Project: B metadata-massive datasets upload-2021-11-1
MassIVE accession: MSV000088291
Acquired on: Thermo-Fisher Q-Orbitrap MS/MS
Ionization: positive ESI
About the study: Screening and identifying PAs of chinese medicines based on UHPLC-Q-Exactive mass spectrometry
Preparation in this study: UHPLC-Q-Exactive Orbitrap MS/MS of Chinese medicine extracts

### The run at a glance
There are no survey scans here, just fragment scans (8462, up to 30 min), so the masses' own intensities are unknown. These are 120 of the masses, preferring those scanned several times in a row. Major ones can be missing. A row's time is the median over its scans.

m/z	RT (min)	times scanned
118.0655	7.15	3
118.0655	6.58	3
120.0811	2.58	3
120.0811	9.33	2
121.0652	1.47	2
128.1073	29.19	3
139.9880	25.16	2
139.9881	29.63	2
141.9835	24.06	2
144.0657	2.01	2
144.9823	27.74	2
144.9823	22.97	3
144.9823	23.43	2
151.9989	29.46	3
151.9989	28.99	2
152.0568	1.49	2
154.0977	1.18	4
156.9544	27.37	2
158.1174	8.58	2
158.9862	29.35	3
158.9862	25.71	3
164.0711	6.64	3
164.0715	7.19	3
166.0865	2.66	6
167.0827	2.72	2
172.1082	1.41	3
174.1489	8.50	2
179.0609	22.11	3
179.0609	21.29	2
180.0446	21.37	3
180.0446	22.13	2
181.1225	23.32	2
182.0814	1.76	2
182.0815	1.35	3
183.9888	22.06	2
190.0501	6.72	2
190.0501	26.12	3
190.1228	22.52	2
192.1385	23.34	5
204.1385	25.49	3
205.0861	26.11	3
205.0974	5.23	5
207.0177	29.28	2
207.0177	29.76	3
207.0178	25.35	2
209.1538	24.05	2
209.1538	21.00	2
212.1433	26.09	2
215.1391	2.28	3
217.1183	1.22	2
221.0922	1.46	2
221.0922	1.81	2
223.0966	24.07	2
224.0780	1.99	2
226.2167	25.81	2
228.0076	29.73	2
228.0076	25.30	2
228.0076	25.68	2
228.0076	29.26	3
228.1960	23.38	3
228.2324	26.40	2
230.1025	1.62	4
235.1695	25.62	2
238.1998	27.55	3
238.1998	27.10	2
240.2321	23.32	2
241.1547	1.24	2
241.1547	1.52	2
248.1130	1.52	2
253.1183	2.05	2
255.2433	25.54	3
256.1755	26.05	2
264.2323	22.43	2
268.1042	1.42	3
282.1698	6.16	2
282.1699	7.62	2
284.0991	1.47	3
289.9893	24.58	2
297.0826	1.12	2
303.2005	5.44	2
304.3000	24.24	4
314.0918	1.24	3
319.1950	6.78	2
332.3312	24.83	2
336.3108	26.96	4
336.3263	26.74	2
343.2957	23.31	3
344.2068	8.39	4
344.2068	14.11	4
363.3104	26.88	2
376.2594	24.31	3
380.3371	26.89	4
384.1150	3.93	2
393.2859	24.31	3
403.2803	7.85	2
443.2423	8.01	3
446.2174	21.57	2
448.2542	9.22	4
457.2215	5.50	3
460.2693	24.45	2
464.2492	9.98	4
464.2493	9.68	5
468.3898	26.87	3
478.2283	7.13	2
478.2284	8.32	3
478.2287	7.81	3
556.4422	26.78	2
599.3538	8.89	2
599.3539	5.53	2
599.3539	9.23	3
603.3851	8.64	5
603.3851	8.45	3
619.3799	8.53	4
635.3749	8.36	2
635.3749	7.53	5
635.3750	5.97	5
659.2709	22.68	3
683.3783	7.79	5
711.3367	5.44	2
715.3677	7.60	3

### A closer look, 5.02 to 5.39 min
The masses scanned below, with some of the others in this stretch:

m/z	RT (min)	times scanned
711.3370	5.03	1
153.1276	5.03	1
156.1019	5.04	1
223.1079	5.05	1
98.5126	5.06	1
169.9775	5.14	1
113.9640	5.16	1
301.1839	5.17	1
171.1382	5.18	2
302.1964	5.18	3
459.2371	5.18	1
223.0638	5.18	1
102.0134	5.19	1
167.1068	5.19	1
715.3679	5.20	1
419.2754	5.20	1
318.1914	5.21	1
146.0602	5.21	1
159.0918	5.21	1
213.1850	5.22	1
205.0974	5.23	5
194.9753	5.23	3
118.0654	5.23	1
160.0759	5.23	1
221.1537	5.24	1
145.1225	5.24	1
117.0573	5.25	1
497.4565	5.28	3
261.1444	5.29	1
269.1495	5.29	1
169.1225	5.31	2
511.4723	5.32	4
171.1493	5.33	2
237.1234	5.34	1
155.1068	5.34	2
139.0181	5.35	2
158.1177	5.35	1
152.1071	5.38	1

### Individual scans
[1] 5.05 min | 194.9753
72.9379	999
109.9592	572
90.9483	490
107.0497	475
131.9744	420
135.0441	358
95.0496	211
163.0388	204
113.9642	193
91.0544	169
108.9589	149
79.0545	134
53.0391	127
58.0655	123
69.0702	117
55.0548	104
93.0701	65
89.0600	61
No formula scored well. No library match.

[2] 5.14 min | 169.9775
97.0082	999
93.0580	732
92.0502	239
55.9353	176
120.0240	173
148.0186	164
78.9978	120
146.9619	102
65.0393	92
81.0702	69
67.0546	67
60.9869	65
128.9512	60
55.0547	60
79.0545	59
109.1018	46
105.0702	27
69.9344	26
No formula scored well. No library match.

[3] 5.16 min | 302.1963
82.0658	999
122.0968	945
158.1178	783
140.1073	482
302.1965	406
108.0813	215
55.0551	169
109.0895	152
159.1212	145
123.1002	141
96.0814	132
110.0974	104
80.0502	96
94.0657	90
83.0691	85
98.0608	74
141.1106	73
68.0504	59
Composition C15H28NO5+; not identified further.
Assigned peaks:
- 55.0551 C4H7+
- 68.0504 C4H6N+
- 80.0502 C5H6N+
- 82.0658 C5H8N+
- 94.0657 C6H8N+
- 96.0814 C6H10N+
- 98.0608 C5H8NO+
- 108.0813 C7H10N+
- 110.0974 C7H12N+
- 122.0968 C8H12N+
- 140.1073 C8H14NO+
- 158.1178 C8H16NO2+
- 302.1965 C15H28NO5+ (precursor)

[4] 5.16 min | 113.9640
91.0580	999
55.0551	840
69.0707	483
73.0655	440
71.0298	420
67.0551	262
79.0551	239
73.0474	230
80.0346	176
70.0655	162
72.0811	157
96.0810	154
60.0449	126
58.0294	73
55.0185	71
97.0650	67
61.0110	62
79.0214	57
No formula scored well. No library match.

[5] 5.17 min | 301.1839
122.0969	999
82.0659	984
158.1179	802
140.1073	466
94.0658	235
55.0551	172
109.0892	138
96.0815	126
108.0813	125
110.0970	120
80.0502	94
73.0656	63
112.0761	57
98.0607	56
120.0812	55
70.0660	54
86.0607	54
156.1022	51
Composition C15H26NO5+; not identified further. The selected precursor is its M+1 isotope peak.

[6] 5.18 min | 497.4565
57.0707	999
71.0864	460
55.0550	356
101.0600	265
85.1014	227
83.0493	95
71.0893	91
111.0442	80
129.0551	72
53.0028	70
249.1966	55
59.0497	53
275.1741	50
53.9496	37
Best ion formula, uncertain: C31H61O4+.
Assigned peaks:
- 53.0028 C3HO+
- 55.0550 C4H7+
- 57.0707 C4H9+
- 59.0497 C3H7O+
- 71.0864 C5H11+
- 83.0493 C5H7O+
- 85.1014 C6H13+
- 101.0600 C5H9O2+
- 111.0442 C6H7O2+
- 129.0551 C6H9O3+

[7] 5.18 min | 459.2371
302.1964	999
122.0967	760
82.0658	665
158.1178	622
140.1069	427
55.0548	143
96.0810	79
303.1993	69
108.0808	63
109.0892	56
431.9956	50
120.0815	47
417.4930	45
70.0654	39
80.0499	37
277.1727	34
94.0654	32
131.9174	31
By mass alone: 158.1178 C8H16NO2+, 140.1069 C8H14NO+, 122.0967 C8H12N+, 108.0808 C7H10N+, 96.0810 C6H10N+, 82.0658 C5H8N+, 55.0548 C4H7+. No formula scored well. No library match.

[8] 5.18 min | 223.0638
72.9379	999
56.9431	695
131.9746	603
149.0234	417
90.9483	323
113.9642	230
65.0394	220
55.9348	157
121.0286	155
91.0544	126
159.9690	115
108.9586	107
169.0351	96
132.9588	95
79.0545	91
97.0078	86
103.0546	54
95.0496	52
Reads as iron adduct ion (FeC8H15N4+).

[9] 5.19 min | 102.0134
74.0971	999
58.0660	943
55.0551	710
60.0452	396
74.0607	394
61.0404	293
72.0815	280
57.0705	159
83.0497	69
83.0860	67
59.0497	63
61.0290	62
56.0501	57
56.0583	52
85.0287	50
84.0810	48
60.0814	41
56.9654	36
No formula scored well. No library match.

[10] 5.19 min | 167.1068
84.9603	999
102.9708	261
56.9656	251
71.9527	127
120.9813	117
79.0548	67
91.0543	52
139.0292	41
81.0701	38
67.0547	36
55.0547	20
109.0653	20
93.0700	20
Best ion formula, uncertain: C10H15O2+. The call may need more than this one scan. Much of the strong signal is not assigned to this ion.

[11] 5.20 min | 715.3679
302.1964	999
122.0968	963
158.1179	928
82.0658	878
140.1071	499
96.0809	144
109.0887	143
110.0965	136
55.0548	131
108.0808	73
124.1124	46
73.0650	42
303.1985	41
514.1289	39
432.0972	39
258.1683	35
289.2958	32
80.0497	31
By mass alone: 158.1179 C8H16NO2+, 140.1071 C8H14NO+, 122.0968 C8H12N+, 110.0965 C7H12N+, 108.0808 C7H10N+, 96.0809 C6H10N+, 82.0658 C5H8N+, 55.0548 C4H7+. No formula scored well. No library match.

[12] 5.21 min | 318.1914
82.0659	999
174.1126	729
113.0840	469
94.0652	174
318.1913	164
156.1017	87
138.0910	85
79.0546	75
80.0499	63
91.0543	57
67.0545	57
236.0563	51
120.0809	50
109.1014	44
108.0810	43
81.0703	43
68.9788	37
[M+H]+ of C15H27NO6; a weak lead is CC(C)C(O)(C(=O)OCC1CC[N+]2([O-])CCC(O)C12)C(C)O or something close to it.
Assigned peaks:
- 67.0545 C5H7+
- 79.0546 C6H7+
- 80.0499 C5H6N+
- 81.0703 C6H9+
- 82.0659 C5H8N+
- 91.0543 C7H7+
- 94.0652 C6H8N+
- 108.0810 C7H10N+
- 109.1014 C8H13+
- 120.0809 C8H10N+
- 138.0910 C8H12NO+
- 156.1017 C8H14NO2+
- 174.1126 C8H16NO3+
- 318.1913 C15H28NO6+ (precursor)
Structure candidates for C15H27NO6 [M+H]+, most likely first:
- CC(C)C(O)(C(=O)OCC1CC[N+]2([O-])CCC(O)C12)C(C)O: 0.30
- CC(C)C(O)(C(=O)OC1CC[N+]2([O-])CCC(CO)C12)C(C)O: 0.15
- other: 0.55

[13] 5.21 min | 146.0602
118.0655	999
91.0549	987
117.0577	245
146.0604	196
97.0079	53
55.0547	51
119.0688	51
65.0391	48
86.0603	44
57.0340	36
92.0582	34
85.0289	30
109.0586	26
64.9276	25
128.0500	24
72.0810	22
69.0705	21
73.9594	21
Composition C9H8NO+; not identified further. May be an in-source fragment.
Assigned peaks:
- 65.0391 C5H5+
- 91.0549 C7H7+
- 117.0577 C8H7N+•
- 118.0655 C8H8N+
- 146.0604 C9H8NO+ (precursor)

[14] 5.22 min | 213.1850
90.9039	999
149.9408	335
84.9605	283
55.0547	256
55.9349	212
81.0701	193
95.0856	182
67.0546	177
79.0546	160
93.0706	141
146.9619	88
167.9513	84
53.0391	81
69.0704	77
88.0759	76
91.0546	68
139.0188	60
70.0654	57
C13H25O2+; most likely C13H24O2 as [M+H]+. No structure assigned. Much of the strong signal is not assigned to this ion.

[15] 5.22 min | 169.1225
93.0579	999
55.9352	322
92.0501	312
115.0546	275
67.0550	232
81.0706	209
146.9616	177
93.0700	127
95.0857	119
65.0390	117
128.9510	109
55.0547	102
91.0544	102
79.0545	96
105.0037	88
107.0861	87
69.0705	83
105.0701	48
C10H17O2+; most likely C10H16O2 as [M+H]+. No structure assigned. Much of the strong signal is not assigned to this ion.

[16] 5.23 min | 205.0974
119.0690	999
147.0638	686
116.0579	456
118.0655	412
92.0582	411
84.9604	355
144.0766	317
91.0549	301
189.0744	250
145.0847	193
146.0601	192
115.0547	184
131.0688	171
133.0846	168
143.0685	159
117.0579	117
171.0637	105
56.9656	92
Composition C11H13N2O2+; not identified further. Much of the strong signal is not assigned to this ion.

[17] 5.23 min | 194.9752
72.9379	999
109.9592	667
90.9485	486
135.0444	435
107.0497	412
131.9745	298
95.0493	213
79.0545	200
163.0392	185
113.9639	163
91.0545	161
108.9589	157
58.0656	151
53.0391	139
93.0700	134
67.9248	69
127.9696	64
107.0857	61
No formula scored well. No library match.

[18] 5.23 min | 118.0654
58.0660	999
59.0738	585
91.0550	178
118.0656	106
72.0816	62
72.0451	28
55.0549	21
Composition C8H8N+; not identified further.

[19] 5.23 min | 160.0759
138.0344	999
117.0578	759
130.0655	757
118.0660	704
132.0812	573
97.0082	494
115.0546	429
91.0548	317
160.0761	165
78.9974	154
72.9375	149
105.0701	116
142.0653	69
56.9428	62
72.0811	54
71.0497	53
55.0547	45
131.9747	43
Composition C10H10NO+; not identified further.
Assigned peaks:
- 55.0547 C4H7+
- 71.0497 C4H7O+
- 91.0548 C7H7+
- 105.0701 C8H9+
- 115.0546 C9H7+
- 117.0578 C8H7N+•
- 118.0660 C8H8N+
- 130.0655 C9H8N+
- 132.0812 C9H10N+
- 142.0653 C10H8N+
- 160.0761 C10H10NO+ (precursor)

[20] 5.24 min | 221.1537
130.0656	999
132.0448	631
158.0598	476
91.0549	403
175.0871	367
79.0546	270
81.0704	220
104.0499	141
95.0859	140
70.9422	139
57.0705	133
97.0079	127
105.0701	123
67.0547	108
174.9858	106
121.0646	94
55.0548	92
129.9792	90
Best ion formula, uncertain: C14H21O2+. Much of the strong signal is not assigned to this ion.

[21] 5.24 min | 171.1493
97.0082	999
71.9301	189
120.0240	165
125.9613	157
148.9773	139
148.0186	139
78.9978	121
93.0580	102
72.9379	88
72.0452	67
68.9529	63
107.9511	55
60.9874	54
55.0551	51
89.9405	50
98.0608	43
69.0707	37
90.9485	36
Best ion formula, uncertain: C9H19N2O+. The call may need more than this one scan. Much of the strong signal is not assigned to this ion.

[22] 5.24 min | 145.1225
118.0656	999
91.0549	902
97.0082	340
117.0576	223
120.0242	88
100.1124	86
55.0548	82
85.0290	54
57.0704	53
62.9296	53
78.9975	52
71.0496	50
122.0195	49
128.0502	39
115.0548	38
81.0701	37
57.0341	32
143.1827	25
C8H17O2+; most likely C8H16O2 as [M+H]+. No structure assigned. Much of the strong signal is not assigned to this ion.

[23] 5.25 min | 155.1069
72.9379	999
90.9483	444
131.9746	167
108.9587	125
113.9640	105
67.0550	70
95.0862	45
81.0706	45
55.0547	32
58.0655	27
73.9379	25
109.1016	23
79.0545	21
C9H15O2+; most likely C9H14O2 as [M+H]+. No structure assigned. Much of the strong signal is not assigned to this ion.

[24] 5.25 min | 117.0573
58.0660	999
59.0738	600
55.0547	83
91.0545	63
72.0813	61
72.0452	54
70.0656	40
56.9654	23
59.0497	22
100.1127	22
By mass alone: 55.0547 C4H7+. No formula scored well. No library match.

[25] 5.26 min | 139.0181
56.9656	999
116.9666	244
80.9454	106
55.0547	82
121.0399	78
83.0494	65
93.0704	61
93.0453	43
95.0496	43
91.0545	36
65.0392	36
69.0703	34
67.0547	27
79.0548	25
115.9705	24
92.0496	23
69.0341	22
By mass alone: 55.0547 C4H7+. No formula scored well. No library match.

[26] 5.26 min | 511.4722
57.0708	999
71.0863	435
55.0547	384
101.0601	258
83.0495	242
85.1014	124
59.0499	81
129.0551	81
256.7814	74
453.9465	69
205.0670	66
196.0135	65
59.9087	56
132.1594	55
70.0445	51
Best ion formula, uncertain: C32H63O4+.
Assigned peaks:
- 55.0547 C4H7+
- 57.0708 C4H9+
- 59.0499 C3H7O+
- 71.0863 C5H11+
- 83.0495 C5H7O+
- 85.1014 C6H13+
- 101.0601 C5H9O2+
- 129.0551 C6H9O3+

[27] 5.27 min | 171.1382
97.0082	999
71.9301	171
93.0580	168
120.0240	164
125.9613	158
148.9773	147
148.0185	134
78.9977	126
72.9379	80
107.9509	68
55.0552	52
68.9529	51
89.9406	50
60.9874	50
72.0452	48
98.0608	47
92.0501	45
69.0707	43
C10H19O2+; most likely C10H18O2 as [M+H]+. No structure assigned. Much of the strong signal is not assigned to this ion.

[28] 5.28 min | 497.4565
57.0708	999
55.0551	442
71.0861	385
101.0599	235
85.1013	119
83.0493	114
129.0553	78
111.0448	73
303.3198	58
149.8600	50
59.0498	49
Best ion formula, uncertain: C31H61O4+.
Assigned peaks:
- 55.0551 C4H7+
- 57.0708 C4H9+
- 59.0498 C3H7O+
- 71.0861 C5H11+
- 83.0493 C5H7O+
- 85.1013 C6H13+
- 101.0599 C5H9O2+
- 111.0448 C6H7O2+
- 129.0553 C6H9O3+

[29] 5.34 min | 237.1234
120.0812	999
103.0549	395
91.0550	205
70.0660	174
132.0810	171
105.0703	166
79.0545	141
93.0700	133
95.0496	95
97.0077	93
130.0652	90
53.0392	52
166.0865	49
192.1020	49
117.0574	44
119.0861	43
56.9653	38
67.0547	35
C12H17N2O3+; most likely C12H16N2O3 as [M+H]+. No structure assigned.
Assigned peaks:
- 53.0392 C4H5+
- 70.0660 C4H8N+
- 79.0545 C6H7+
- 91.0550 C7H7+
- 93.0700 C7H9+
- 95.0496 C6H7O+
- 103.0549 C8H7+
- 105.0703 C8H9+
- 119.0861 C9H11+
- 120.0812 C8H10N+
- 130.0652 C9H8N+
- 132.0810 C9H10N+
- 166.0865 C9H12NO2+
- 192.1020 C11H14NO2+

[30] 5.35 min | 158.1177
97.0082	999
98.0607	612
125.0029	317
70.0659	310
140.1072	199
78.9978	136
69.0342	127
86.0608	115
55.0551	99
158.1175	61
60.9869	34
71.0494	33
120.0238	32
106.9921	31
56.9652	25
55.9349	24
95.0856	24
C8H16NO2+; most likely C8H15NO2 as [M+H]+. No structure assigned. Much of the strong signal is not assigned to this ion.

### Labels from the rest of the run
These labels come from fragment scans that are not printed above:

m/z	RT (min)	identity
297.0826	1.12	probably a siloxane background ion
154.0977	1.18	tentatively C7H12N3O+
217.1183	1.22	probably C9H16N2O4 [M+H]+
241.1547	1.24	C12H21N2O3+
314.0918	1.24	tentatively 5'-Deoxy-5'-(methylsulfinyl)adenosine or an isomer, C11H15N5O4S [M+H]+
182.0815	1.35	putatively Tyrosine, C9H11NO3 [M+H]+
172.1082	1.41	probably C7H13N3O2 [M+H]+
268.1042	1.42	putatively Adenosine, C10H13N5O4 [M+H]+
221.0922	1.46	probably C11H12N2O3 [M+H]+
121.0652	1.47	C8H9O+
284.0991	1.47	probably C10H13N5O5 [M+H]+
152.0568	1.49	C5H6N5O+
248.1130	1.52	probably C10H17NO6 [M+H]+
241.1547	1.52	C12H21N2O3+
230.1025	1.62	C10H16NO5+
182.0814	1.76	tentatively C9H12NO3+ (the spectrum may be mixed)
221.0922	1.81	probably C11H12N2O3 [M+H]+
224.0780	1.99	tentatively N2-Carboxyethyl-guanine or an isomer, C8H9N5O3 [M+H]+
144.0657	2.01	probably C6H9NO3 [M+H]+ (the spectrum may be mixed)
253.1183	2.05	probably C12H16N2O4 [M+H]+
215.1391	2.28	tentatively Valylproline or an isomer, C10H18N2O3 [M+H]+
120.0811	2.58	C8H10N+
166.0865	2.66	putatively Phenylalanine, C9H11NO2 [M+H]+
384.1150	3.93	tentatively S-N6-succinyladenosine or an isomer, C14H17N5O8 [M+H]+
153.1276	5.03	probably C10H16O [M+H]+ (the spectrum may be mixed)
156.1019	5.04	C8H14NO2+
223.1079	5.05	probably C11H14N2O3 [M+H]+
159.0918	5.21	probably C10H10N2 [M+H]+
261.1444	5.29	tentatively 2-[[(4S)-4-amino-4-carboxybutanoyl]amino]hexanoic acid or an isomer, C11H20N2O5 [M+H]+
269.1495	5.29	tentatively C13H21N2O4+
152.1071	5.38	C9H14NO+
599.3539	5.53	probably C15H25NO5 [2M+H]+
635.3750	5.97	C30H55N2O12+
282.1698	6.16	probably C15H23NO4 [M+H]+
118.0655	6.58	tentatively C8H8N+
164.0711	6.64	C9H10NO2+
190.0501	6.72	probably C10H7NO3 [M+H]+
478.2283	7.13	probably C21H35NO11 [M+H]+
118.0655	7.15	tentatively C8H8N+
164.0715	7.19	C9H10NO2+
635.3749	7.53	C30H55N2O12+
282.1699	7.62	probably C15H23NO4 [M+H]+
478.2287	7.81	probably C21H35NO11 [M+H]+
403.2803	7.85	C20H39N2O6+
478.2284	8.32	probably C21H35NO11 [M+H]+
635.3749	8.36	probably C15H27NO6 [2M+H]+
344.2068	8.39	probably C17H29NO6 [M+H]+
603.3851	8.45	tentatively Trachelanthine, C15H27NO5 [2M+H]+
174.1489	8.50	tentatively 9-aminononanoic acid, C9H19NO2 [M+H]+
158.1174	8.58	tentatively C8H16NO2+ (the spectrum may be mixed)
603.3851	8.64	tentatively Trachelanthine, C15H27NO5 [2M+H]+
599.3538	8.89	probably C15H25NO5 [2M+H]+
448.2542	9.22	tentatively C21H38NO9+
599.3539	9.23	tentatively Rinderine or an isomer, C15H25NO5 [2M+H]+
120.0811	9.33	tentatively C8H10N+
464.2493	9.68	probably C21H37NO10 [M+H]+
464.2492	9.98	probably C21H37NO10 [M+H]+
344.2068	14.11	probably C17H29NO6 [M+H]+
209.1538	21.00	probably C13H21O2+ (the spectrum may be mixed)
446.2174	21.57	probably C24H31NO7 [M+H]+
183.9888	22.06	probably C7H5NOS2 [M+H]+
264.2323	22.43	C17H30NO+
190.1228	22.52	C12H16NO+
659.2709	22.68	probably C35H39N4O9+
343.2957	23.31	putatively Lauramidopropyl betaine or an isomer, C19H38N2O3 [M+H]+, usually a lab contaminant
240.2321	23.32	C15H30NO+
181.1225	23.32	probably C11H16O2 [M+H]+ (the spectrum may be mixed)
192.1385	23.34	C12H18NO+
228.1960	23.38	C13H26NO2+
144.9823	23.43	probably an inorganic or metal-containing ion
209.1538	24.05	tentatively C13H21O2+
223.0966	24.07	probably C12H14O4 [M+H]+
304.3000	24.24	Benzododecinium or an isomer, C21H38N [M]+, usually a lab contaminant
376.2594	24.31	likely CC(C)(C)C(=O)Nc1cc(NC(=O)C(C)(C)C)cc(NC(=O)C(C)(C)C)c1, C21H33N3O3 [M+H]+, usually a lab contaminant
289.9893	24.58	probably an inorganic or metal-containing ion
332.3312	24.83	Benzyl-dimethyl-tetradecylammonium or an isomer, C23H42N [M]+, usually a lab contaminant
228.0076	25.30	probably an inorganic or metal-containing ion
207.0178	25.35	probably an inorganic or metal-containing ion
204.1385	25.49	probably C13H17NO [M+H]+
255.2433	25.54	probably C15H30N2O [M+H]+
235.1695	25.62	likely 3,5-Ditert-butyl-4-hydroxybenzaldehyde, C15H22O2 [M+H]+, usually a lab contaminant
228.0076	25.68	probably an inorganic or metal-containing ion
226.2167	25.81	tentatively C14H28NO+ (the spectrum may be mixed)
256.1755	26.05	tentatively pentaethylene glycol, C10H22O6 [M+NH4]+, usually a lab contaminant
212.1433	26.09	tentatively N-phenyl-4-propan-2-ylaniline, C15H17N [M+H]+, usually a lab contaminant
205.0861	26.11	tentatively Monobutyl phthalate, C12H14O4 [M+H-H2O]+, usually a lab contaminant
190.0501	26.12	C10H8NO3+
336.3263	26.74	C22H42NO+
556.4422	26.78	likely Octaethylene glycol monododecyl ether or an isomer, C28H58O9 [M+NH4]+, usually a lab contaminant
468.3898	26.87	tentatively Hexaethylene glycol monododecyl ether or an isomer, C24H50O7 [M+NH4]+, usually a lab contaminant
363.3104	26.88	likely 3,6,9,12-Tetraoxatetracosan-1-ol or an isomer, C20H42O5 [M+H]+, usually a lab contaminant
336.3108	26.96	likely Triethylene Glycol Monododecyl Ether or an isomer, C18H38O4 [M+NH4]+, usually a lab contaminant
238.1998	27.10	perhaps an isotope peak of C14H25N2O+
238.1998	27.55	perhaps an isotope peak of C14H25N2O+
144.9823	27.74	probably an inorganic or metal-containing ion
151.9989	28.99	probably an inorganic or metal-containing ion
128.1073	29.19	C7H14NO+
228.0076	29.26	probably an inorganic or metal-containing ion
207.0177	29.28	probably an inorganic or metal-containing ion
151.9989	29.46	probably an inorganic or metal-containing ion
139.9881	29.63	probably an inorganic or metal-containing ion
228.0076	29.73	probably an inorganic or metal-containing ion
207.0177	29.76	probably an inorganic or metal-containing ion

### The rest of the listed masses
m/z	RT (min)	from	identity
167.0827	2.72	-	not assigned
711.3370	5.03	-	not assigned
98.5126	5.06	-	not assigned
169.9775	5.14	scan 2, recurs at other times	not assigned (perhaps background, or a peak's tail)
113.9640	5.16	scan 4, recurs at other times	not assigned (perhaps background, or a peak's tail)
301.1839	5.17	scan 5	perhaps an isotope peak of C15H26NO5+
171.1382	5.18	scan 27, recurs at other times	probably C10H18O2 [M+H]+ (the spectrum may be mixed) (perhaps background, or a peak's tail)
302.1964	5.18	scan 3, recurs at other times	C15H28NO5+ (perhaps background, or a peak's tail)
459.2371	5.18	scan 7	not assigned
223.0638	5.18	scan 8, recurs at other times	probably an iron adduct ion (perhaps background, or a peak's tail)
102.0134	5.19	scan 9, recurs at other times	not assigned (perhaps background, or a peak's tail)
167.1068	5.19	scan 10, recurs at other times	tentatively C10H15O2+ (the spectrum may be mixed) (perhaps background, or a peak's tail)
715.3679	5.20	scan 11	not assigned
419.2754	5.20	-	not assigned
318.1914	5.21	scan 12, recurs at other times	tentatively CC(C)C(O)(C(=O)OCC1CC[N+]2([O-])CCC(O)C12)C(C)O or an isomer, C15H27NO6 [M+H]+ (perhaps background, or a peak's tail)
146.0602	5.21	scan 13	C9H8NO+
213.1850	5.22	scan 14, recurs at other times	probably C13H24O2 [M+H]+ (the spectrum may be mixed) (perhaps background, or a peak's tail)
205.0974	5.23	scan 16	probably C11H13N2O2+ (the spectrum may be mixed)
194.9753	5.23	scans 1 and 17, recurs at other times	not assigned (perhaps background, or a peak's tail)
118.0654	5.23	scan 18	probably C8H8N+
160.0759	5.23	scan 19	C10H10NO+
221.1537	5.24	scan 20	tentatively C14H21O2+ (the spectrum may be mixed)
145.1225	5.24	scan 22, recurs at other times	probably C8H16O2 [M+H]+ (the spectrum may be mixed) (perhaps background, or a peak's tail)
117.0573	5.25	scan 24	not assigned
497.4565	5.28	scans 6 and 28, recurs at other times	tentatively C31H61O4+ (perhaps background, or a peak's tail)
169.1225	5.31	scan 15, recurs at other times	probably C10H16O2 [M+H]+ (the spectrum may be mixed) (perhaps background, or a peak's tail)
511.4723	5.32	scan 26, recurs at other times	tentatively C32H63O4+ (perhaps background, or a peak's tail)
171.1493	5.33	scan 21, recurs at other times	tentatively C9H19N2O+ (the spectrum may be mixed) (perhaps background, or a peak's tail)
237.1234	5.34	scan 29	probably C12H16N2O3 [M+H]+
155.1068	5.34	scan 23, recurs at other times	probably C9H14O2 [M+H]+ (the spectrum may be mixed) (perhaps background, or a peak's tail)
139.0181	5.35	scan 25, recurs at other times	not assigned (perhaps background, or a peak's tail)
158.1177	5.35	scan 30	probably C8H15NO2 [M+H]+ (the spectrum may be mixed)
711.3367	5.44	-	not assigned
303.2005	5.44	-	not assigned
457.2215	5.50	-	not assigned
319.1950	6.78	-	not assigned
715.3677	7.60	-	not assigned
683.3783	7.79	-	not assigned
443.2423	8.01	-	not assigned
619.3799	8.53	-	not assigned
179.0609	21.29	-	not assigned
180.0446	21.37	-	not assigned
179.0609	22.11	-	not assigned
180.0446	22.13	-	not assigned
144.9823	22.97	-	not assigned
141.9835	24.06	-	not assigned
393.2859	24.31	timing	probably [M+NH4]+ of the molecule that gives 376.2594 (C21H33N3O3), usually a lab contaminant
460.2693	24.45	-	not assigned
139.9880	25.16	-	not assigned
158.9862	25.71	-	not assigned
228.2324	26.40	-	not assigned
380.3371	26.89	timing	probably [M+NH4]+ of the molecule that gives 363.3104 (likely 3,6,9,12-Tetraoxatetracosan-1-ol or an isomer), usually a lab contaminant
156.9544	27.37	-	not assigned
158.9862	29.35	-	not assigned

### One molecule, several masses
- At 24.31 min, 2 masses probably come from one molecule, likely CC(C)(C)C(=O)Nc1cc(NC(=O)C(C)(C)C)cc(NC(=O)C(C)(C)C)c1 (C21H33N3O3), usually a lab contaminant: 376.2594 [M+H]+ and 393.2859 [M+NH4]+.
- At 26.88 min, 2 masses probably come from one molecule, likely 3,6,9,12-Tetraoxatetracosan-1-ol or an isomer (C20H42O5), usually a lab contaminant: 363.3104 [M+H]+ and 380.3371 [M+NH4]+.